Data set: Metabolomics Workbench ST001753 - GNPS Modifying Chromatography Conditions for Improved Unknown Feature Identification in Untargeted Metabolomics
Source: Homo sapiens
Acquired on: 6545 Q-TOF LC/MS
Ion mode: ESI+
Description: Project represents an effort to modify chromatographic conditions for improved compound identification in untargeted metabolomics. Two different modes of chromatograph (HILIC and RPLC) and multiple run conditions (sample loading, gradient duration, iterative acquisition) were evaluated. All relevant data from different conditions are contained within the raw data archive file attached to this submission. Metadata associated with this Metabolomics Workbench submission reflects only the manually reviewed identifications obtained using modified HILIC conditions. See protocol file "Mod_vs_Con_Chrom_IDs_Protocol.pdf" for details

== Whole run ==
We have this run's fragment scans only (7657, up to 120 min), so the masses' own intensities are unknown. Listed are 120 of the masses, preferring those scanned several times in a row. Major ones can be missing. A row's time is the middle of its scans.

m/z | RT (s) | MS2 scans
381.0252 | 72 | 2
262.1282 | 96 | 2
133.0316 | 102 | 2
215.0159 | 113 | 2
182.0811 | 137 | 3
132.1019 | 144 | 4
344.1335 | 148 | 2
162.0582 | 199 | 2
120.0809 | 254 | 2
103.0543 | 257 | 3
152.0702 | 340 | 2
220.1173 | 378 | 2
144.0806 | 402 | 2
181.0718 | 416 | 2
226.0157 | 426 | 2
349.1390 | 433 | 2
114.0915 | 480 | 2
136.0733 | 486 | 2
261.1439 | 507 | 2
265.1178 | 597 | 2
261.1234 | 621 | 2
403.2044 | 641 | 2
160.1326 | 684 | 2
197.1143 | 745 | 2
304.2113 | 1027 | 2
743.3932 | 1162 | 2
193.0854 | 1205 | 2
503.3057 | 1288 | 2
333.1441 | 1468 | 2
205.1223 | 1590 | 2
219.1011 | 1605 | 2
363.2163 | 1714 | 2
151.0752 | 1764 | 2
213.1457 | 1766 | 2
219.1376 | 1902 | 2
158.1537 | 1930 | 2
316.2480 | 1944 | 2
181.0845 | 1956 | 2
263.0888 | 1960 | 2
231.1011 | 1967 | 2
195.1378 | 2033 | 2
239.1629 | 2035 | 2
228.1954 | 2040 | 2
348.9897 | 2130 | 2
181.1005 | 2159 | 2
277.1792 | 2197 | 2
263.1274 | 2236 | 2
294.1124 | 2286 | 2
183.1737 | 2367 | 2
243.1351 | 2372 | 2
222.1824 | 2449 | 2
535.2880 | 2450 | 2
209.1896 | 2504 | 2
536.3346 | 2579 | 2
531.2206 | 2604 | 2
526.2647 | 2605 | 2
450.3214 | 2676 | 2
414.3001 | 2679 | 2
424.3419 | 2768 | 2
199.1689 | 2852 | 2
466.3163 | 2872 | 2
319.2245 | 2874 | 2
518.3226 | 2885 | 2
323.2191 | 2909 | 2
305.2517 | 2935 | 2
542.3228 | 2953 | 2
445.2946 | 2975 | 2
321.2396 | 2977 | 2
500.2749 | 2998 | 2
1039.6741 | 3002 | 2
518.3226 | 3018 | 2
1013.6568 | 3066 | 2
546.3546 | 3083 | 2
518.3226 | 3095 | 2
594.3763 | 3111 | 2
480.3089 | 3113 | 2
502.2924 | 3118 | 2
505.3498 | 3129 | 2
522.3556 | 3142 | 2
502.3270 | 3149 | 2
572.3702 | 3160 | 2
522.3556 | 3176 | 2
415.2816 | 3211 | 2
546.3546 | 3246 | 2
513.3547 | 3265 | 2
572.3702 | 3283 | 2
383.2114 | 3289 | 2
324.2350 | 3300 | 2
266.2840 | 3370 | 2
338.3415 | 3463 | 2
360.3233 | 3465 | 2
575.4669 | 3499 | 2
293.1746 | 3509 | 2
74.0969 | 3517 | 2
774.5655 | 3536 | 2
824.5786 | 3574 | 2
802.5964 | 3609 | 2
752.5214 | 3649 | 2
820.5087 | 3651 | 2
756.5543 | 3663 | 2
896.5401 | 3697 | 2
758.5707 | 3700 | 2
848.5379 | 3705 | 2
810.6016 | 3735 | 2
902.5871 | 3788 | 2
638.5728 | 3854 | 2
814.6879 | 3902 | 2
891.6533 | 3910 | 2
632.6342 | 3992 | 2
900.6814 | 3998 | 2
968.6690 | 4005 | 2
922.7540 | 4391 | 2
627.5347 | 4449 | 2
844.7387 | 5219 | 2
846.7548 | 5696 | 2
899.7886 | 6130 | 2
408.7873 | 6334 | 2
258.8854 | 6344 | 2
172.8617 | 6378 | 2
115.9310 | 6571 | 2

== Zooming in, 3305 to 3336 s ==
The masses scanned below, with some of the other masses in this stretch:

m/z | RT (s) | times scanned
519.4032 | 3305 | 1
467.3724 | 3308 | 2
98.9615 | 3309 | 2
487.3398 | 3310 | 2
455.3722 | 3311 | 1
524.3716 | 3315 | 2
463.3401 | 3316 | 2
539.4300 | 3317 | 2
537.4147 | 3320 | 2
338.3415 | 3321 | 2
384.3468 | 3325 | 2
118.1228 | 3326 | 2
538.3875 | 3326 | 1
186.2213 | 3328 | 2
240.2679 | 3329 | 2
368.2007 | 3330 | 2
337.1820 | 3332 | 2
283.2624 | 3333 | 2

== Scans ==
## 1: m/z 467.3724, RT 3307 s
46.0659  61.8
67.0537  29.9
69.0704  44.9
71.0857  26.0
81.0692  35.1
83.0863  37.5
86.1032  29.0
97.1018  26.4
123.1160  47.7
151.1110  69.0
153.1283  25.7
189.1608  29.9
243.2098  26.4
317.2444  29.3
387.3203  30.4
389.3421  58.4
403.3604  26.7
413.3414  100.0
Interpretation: Ion formula probably C28H51O5+.

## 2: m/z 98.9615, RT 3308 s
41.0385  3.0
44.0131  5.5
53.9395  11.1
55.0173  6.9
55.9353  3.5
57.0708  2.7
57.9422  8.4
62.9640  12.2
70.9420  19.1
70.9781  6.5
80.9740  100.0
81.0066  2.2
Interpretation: Reads as inorganic or metal-containing ion.

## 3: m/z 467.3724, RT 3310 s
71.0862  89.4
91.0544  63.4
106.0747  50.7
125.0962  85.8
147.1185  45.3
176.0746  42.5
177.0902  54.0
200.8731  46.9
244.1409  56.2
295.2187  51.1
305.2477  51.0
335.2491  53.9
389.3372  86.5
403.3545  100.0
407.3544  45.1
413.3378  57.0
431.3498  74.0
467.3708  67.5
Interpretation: Precursor loses 2 H2O to 431.3498, CH2O2 + H2O to 403.3545. Low-mass fragments fit 125.0962 C8H13O+, 91.0544 C7H7+, 71.0862 C5H11+. Often a marker: 91.0544 (benzyl or tropylium); isomers are possible.

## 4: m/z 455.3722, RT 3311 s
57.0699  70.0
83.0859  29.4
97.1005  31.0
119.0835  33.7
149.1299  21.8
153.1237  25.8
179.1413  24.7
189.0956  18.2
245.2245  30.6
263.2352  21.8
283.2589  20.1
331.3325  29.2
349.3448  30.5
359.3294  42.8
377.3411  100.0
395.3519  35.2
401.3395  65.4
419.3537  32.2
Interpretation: Precursor loses 3 H2O to 401.3395, C2H4O2 to 395.3519. Ranked ion formulas (unconfirmed): C27H51O5+ 0.66. If right, neutral C27H50O5, [M+H]+. If C27H51O5+: assigned product ions: 401.3395 C27H45O2+, 395.3519 C25H47O3+, 377.3411 C25H45O2+, 359.3294 C25H43O+, 349.3448 C24H45O+, 263.2352 C18H31O+, 245.2245 C18H29+, 97.1005 C7H13+, 83.0859 C6H11+, 57.0699 C4H9+.

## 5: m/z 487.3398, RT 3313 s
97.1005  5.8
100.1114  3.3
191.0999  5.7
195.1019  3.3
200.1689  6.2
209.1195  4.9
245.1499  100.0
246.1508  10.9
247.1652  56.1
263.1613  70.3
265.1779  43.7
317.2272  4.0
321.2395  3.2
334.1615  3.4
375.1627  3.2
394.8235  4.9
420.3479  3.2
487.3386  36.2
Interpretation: Ion formula probably C28H48NaO5+.
Peaks:
- 97.1005: C7H13+
- 245.1499: C14H22NaO2+
- 247.1652: C14H24NaO2+
- 263.1613: C14H24NaO3+
- 487.3386: precursor

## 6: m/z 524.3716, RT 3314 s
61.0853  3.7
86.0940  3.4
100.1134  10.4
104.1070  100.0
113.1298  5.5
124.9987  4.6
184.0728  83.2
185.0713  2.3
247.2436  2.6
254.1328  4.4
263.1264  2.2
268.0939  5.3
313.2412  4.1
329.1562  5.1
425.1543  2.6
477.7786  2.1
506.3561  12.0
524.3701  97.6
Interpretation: Lipid: LPC 18:0 (C26H54NO7P, [M+H]+).
Peaks:
- 104.1070: C5H14NO+
- 124.9987: C2H6O4P+
- 184.0728: C5H15NO4P+
- 268.0939: C9H19NO6P+
- 524.3701: precursor

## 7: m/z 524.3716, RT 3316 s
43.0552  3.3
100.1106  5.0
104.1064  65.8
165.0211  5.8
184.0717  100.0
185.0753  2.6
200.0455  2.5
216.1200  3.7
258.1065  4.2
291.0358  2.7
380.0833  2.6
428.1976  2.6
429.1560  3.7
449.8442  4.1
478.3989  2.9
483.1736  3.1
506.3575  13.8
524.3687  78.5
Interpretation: Fragments are those of a lysophosphatidylcholine. Mass fits LPC 18:0, C26H54NO7P, as [M+H]+.
Peaks:
- 104.1064: C5H14NO+
- 506.3575: C26H53NO6P+ (H2O lost)
- 524.3687: precursor

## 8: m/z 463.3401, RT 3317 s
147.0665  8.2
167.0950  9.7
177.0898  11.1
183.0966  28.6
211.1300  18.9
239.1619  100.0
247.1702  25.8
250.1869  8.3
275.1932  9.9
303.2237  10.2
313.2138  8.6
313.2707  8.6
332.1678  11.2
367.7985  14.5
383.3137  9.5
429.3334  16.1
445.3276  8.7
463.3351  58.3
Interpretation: Unknown.

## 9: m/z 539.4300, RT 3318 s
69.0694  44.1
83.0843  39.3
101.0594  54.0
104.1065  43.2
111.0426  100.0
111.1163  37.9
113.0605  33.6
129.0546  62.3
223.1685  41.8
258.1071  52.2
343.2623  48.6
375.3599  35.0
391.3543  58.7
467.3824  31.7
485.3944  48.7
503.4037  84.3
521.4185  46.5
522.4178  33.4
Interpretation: Ion formula probably C32H59O6+. This scan alone may not settle the call.

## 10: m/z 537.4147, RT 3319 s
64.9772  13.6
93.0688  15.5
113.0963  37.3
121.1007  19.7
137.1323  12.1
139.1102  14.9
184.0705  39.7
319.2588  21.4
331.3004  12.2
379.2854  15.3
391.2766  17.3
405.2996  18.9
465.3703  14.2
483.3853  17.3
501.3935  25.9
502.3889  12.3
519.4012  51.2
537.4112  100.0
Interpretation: Precursor loses 2 H2O to 501.3935. Low-mass fragments fit 137.1323 C10H17+, 121.1007 C9H13+, 113.0963 C7H13O+, 93.0688 C7H9+.

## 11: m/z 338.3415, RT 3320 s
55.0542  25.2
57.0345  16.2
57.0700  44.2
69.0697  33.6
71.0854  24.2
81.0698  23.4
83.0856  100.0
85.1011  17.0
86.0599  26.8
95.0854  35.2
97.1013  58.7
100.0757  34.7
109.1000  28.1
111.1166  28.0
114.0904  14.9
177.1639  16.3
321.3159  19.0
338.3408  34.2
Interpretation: Composition C22H44NO+; not identified further. Likely class: Fatty Acyls. May be an in-source fragment.
Peaks:
- 55.0542: C4H7+
- 57.0700: C4H9+
- 69.0697: C5H9+
- 71.0854: C5H11+
- 81.0698: C6H9+
- 83.0856: C6H11+
- 85.1011: C6H13+
- 86.0599: C4H8NO+
- 95.0854: C7H11+
- 97.1013: C7H13+
- 100.0757: C5H10NO+
- 109.1000: C8H13+
- 111.1166: C8H15+
- 114.0904: C6H12NO+
- 177.1639: C13H21+
- 321.3159: C22H41O+ (NH3 lost)
- 338.3408: precursor

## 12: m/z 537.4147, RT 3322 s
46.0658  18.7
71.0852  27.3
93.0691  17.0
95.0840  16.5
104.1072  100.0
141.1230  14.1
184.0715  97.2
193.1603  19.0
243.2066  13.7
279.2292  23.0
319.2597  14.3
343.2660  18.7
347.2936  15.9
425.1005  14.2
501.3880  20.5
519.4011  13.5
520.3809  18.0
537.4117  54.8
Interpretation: Low-mass fragments fit 104.1072 C5H14NO+, 93.0691 C7H9+, 71.0852 C5H11+, 46.0658 C2H8N+. Often a marker: 104.1072 (choline); isomers are possible.

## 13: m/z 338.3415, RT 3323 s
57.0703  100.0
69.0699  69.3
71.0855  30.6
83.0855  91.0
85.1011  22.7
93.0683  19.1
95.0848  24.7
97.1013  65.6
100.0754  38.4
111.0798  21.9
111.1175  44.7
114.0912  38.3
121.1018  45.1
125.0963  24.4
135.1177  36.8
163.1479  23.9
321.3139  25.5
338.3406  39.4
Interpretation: Composition C22H44NO+; not identified further. Likely class: Fatty Acyls. May be an in-source fragment.
Peaks:
- 57.0703: C4H9+
- 69.0699: C5H9+
- 71.0855: C5H11+
- 83.0855: C6H11+
- 85.1011: C6H13+
- 95.0848: C7H11+
- 97.1013: C7H13+
- 100.0754: C5H10NO+
- 111.0798: C7H11O+
- 111.1175: C8H15+
- 114.0912: C6H12NO+
- 121.1018: C9H13+
- 125.0963: C8H13O+
- 163.1479: C12H19+
- 321.3139: C22H41O+ (NH3 lost)
- 338.3406: precursor

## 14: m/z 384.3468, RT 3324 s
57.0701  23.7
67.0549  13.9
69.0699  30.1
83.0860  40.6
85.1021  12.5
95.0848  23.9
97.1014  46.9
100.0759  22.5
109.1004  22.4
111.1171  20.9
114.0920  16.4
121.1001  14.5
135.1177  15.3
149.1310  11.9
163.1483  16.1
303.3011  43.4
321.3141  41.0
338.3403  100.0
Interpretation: Likely formula C23H45NO3 ([M+H]+, ion C23H46NO3+).
Ranked candidates for C23H45NO3 [M+H]+:
- 23-amino-23-oxotricosanoic acid, NC(=O)CCCCCCCCCCCCCCCCCCCCCC(=O)O (0.14)
- something else (0.86)
Peaks:
- 57.0701: C4H9+
- 67.0549: C5H7+
- 69.0699: C5H9+
- 83.0860: C6H11+
- 95.0848: C7H11+
- 97.1014: C7H13+
- 100.0759: C5H10NO+
- 109.1004: C8H13+
- 111.1171: C8H15+
- 114.0920: C6H12NO+
- 121.1001: C9H13+
- 163.1483: C12H19+
- 321.3141: C22H41O+ (CH5NO2 lost)
- 338.3403: C22H44NO+ (CH2O2 lost)

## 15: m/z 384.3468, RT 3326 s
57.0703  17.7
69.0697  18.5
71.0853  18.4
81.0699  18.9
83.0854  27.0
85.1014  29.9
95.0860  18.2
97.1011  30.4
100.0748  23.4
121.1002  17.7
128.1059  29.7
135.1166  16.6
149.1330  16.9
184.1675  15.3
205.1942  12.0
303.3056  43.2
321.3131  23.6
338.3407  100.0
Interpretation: Likely formula C23H45NO3 ([M+H]+, ion C23H46NO3+).
Ranked candidates for C23H45NO3 [M+H]+:
- 23-amino-23-oxotricosanoic acid, NC(=O)CCCCCCCCCCCCCCCCCCCCCC(=O)O (0.14)
- something else (0.86)
Peaks:
- 57.0703: C4H9+
- 69.0697: C5H9+
- 71.0853: C5H11+
- 81.0699: C6H9+
- 83.0854: C6H11+
- 85.1014: C6H13+
- 95.0860: C7H11+
- 97.1011: C7H13+
- 100.0748: C5H10NO+
- 121.1002: C9H13+
- 128.1059: C7H14NO+
- 135.1166: C10H15+
- 149.1330: C11H17+
- 205.1942: C15H25+
- 303.3056: C22H39+
- 321.3131: C22H41O+ (CH5NO2 lost)
- 338.3407: C22H44NO+ (CH2O2 lost)

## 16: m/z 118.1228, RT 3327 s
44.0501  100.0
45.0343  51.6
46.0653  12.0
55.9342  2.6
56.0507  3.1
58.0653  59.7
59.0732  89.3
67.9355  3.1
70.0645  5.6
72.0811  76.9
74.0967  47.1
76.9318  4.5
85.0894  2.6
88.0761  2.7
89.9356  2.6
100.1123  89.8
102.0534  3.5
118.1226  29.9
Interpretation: C6H15NO, seen as [M+H]+. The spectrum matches N,N-Diethylethanolamine, CCN(CC)CCO (MSI level 2). Compound class: Organic nitrogen compounds > Organonitrogen compounds.
Peaks:
- 44.0501: C2H6N+ (C4H10O lost)
- 45.0343: C2H5O+ (C4H11N lost)
- 46.0653: C2H8N+ (C4H8O lost)
- 58.0653: C3H8N+ (C3H8O lost)
- 70.0645: C4H8N+
- 72.0811: C4H10N+ (C2H6O lost)
- 74.0967: C4H12N+ (C2H4O lost)
- 100.1123: C6H14N+ (H2O lost)
- 118.1226: precursor

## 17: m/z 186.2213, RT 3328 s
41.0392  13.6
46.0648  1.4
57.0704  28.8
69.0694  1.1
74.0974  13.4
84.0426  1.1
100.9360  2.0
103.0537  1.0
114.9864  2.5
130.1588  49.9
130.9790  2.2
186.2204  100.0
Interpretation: Composition C12H28N+; not identified further.
Peaks:
- 41.0392: C3H5+
- 57.0704: C4H9+ (C8H19N lost)
- 130.1588: C8H20N+ (C4H8 lost)
- 186.2204: precursor

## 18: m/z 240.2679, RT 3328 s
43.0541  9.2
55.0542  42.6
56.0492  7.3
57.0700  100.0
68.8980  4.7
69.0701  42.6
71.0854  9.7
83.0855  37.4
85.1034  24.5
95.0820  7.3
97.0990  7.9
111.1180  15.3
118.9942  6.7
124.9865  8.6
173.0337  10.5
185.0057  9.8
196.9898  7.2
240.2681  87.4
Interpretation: Composition C16H34N+; not identified further.
Peaks:
- 43.0541: C3H7+ (C13H27N lost)
- 55.0542: C4H7+ (C12H27N lost)
- 56.0492: C3H6N+ (C13H28 lost)
- 57.0700: C4H9+ (C12H25N lost)
- 69.0701: C5H9+ (C11H25N lost)
- 71.0854: C5H11+ (C11H23N lost)
- 83.0855: C6H11+ (C10H23N lost)
- 240.2681: precursor

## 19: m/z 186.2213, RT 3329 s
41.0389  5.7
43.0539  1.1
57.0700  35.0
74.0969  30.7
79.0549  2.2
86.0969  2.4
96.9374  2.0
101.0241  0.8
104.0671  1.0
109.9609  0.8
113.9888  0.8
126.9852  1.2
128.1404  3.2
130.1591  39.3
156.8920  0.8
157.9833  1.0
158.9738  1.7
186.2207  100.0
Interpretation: Composition C12H28N+; not identified further. Likely class: Organonitrogen compounds.
Peaks:
- 41.0389: C3H5+
- 57.0700: C4H9+ (C8H19N lost)
- 74.0969: C4H12N+ (C8H16 lost)
- 86.0969: C5H12N+ (C7H16 lost)
- 130.1591: C8H20N+ (C4H8 lost)
- 186.2207: precursor

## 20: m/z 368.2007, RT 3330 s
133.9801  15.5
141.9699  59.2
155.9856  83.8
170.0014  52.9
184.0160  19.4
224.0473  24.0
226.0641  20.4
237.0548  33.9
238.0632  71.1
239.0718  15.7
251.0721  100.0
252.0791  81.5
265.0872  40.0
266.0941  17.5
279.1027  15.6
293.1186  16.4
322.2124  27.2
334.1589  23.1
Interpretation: Ranked ion formulas (unconfirmed): C18H30N3O3S+ 0.11.

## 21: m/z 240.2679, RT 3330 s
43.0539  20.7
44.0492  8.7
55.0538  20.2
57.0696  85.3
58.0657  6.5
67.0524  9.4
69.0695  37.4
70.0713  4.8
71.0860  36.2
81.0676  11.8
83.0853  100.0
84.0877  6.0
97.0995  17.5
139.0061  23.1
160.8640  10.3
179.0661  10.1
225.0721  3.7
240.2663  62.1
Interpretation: Ranked ion formulas (unconfirmed): C16H34N+ 0.79. If right, neutral C16H33N, [M+H]+. If C16H34N+: fragment formulas: 83.0853 C6H11+, 71.0860 C5H11+, 69.0695 C5H9+, 58.0657 C3H8N+, 57.0696 C4H9+, 55.0538 C4H7+, 44.0492 C2H6N+, 43.0539 C3H7+.

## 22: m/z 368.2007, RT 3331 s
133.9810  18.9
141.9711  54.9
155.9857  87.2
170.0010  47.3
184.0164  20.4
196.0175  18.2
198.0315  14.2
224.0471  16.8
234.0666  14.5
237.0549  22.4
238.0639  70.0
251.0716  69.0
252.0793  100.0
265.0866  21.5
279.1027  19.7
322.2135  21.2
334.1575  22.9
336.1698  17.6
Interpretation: Ranked ion formulas (unconfirmed): C18H30N3O3S+ 0.10.

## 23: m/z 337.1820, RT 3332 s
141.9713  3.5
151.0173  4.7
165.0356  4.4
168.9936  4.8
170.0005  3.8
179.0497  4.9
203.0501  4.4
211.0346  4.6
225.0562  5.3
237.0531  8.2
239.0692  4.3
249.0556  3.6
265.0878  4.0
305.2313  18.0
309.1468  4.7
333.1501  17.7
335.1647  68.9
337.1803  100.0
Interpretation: Probably not a sample metabolite as such: iron adduct ion, FeC18H33O2+.

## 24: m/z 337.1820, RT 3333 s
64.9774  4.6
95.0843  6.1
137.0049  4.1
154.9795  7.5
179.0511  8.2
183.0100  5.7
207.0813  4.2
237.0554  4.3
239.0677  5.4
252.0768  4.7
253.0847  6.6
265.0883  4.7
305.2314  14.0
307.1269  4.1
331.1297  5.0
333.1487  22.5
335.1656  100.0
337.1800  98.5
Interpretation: Probably not a sample metabolite as such: iron adduct ion, FeC18H33O2+.

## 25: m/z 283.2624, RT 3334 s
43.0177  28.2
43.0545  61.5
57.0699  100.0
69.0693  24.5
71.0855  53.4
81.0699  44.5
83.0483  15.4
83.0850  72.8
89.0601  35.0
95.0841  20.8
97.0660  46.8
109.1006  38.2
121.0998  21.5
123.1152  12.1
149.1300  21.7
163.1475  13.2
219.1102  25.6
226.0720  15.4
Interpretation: Likely formula C18H34O2 ([M+H]+, ion C18H35O2+).
Peaks:
- 43.0177: C2H3O+
- 43.0545: C3H7+
- 57.0699: C4H9+
- 69.0693: C5H9+
- 71.0855: C5H11+
- 81.0699: C6H9+
- 83.0483: C5H7O+
- 83.0850: C6H11+
- 109.1006: C8H13+ (C10H22O2 lost)

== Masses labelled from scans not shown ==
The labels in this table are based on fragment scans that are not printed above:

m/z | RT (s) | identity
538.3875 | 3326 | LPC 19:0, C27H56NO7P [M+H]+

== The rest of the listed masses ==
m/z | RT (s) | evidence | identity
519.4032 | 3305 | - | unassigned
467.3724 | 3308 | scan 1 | tentatively C28H51O5+
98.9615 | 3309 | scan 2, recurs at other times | probably an inorganic or metal-containing ion (perhaps background, or a peak's tail)
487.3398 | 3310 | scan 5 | tentatively C28H48NaO5+
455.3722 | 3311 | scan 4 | unassigned
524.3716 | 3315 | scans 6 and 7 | LPC 18:0, C26H54NO7P [M+H]+
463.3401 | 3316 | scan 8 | unassigned
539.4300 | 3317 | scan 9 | tentatively C32H59O6+
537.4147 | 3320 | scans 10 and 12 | unassigned
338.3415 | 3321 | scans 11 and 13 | C22H44NO+
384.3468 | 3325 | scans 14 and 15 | probably C23H45NO3 [M+H]+
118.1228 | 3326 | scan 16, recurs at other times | putatively N,N-Diethylethanolamine, C6H15NO [M+H]+, usually a lab contaminant (perhaps background, or a peak's tail)
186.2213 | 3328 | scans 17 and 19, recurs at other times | C12H28N+ (perhaps background, or a peak's tail)
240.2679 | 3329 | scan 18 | C16H34N+
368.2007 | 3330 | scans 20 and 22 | unassigned
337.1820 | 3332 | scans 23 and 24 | probably an iron adduct ion
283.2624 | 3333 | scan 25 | probably C18H34O2 [M+H]+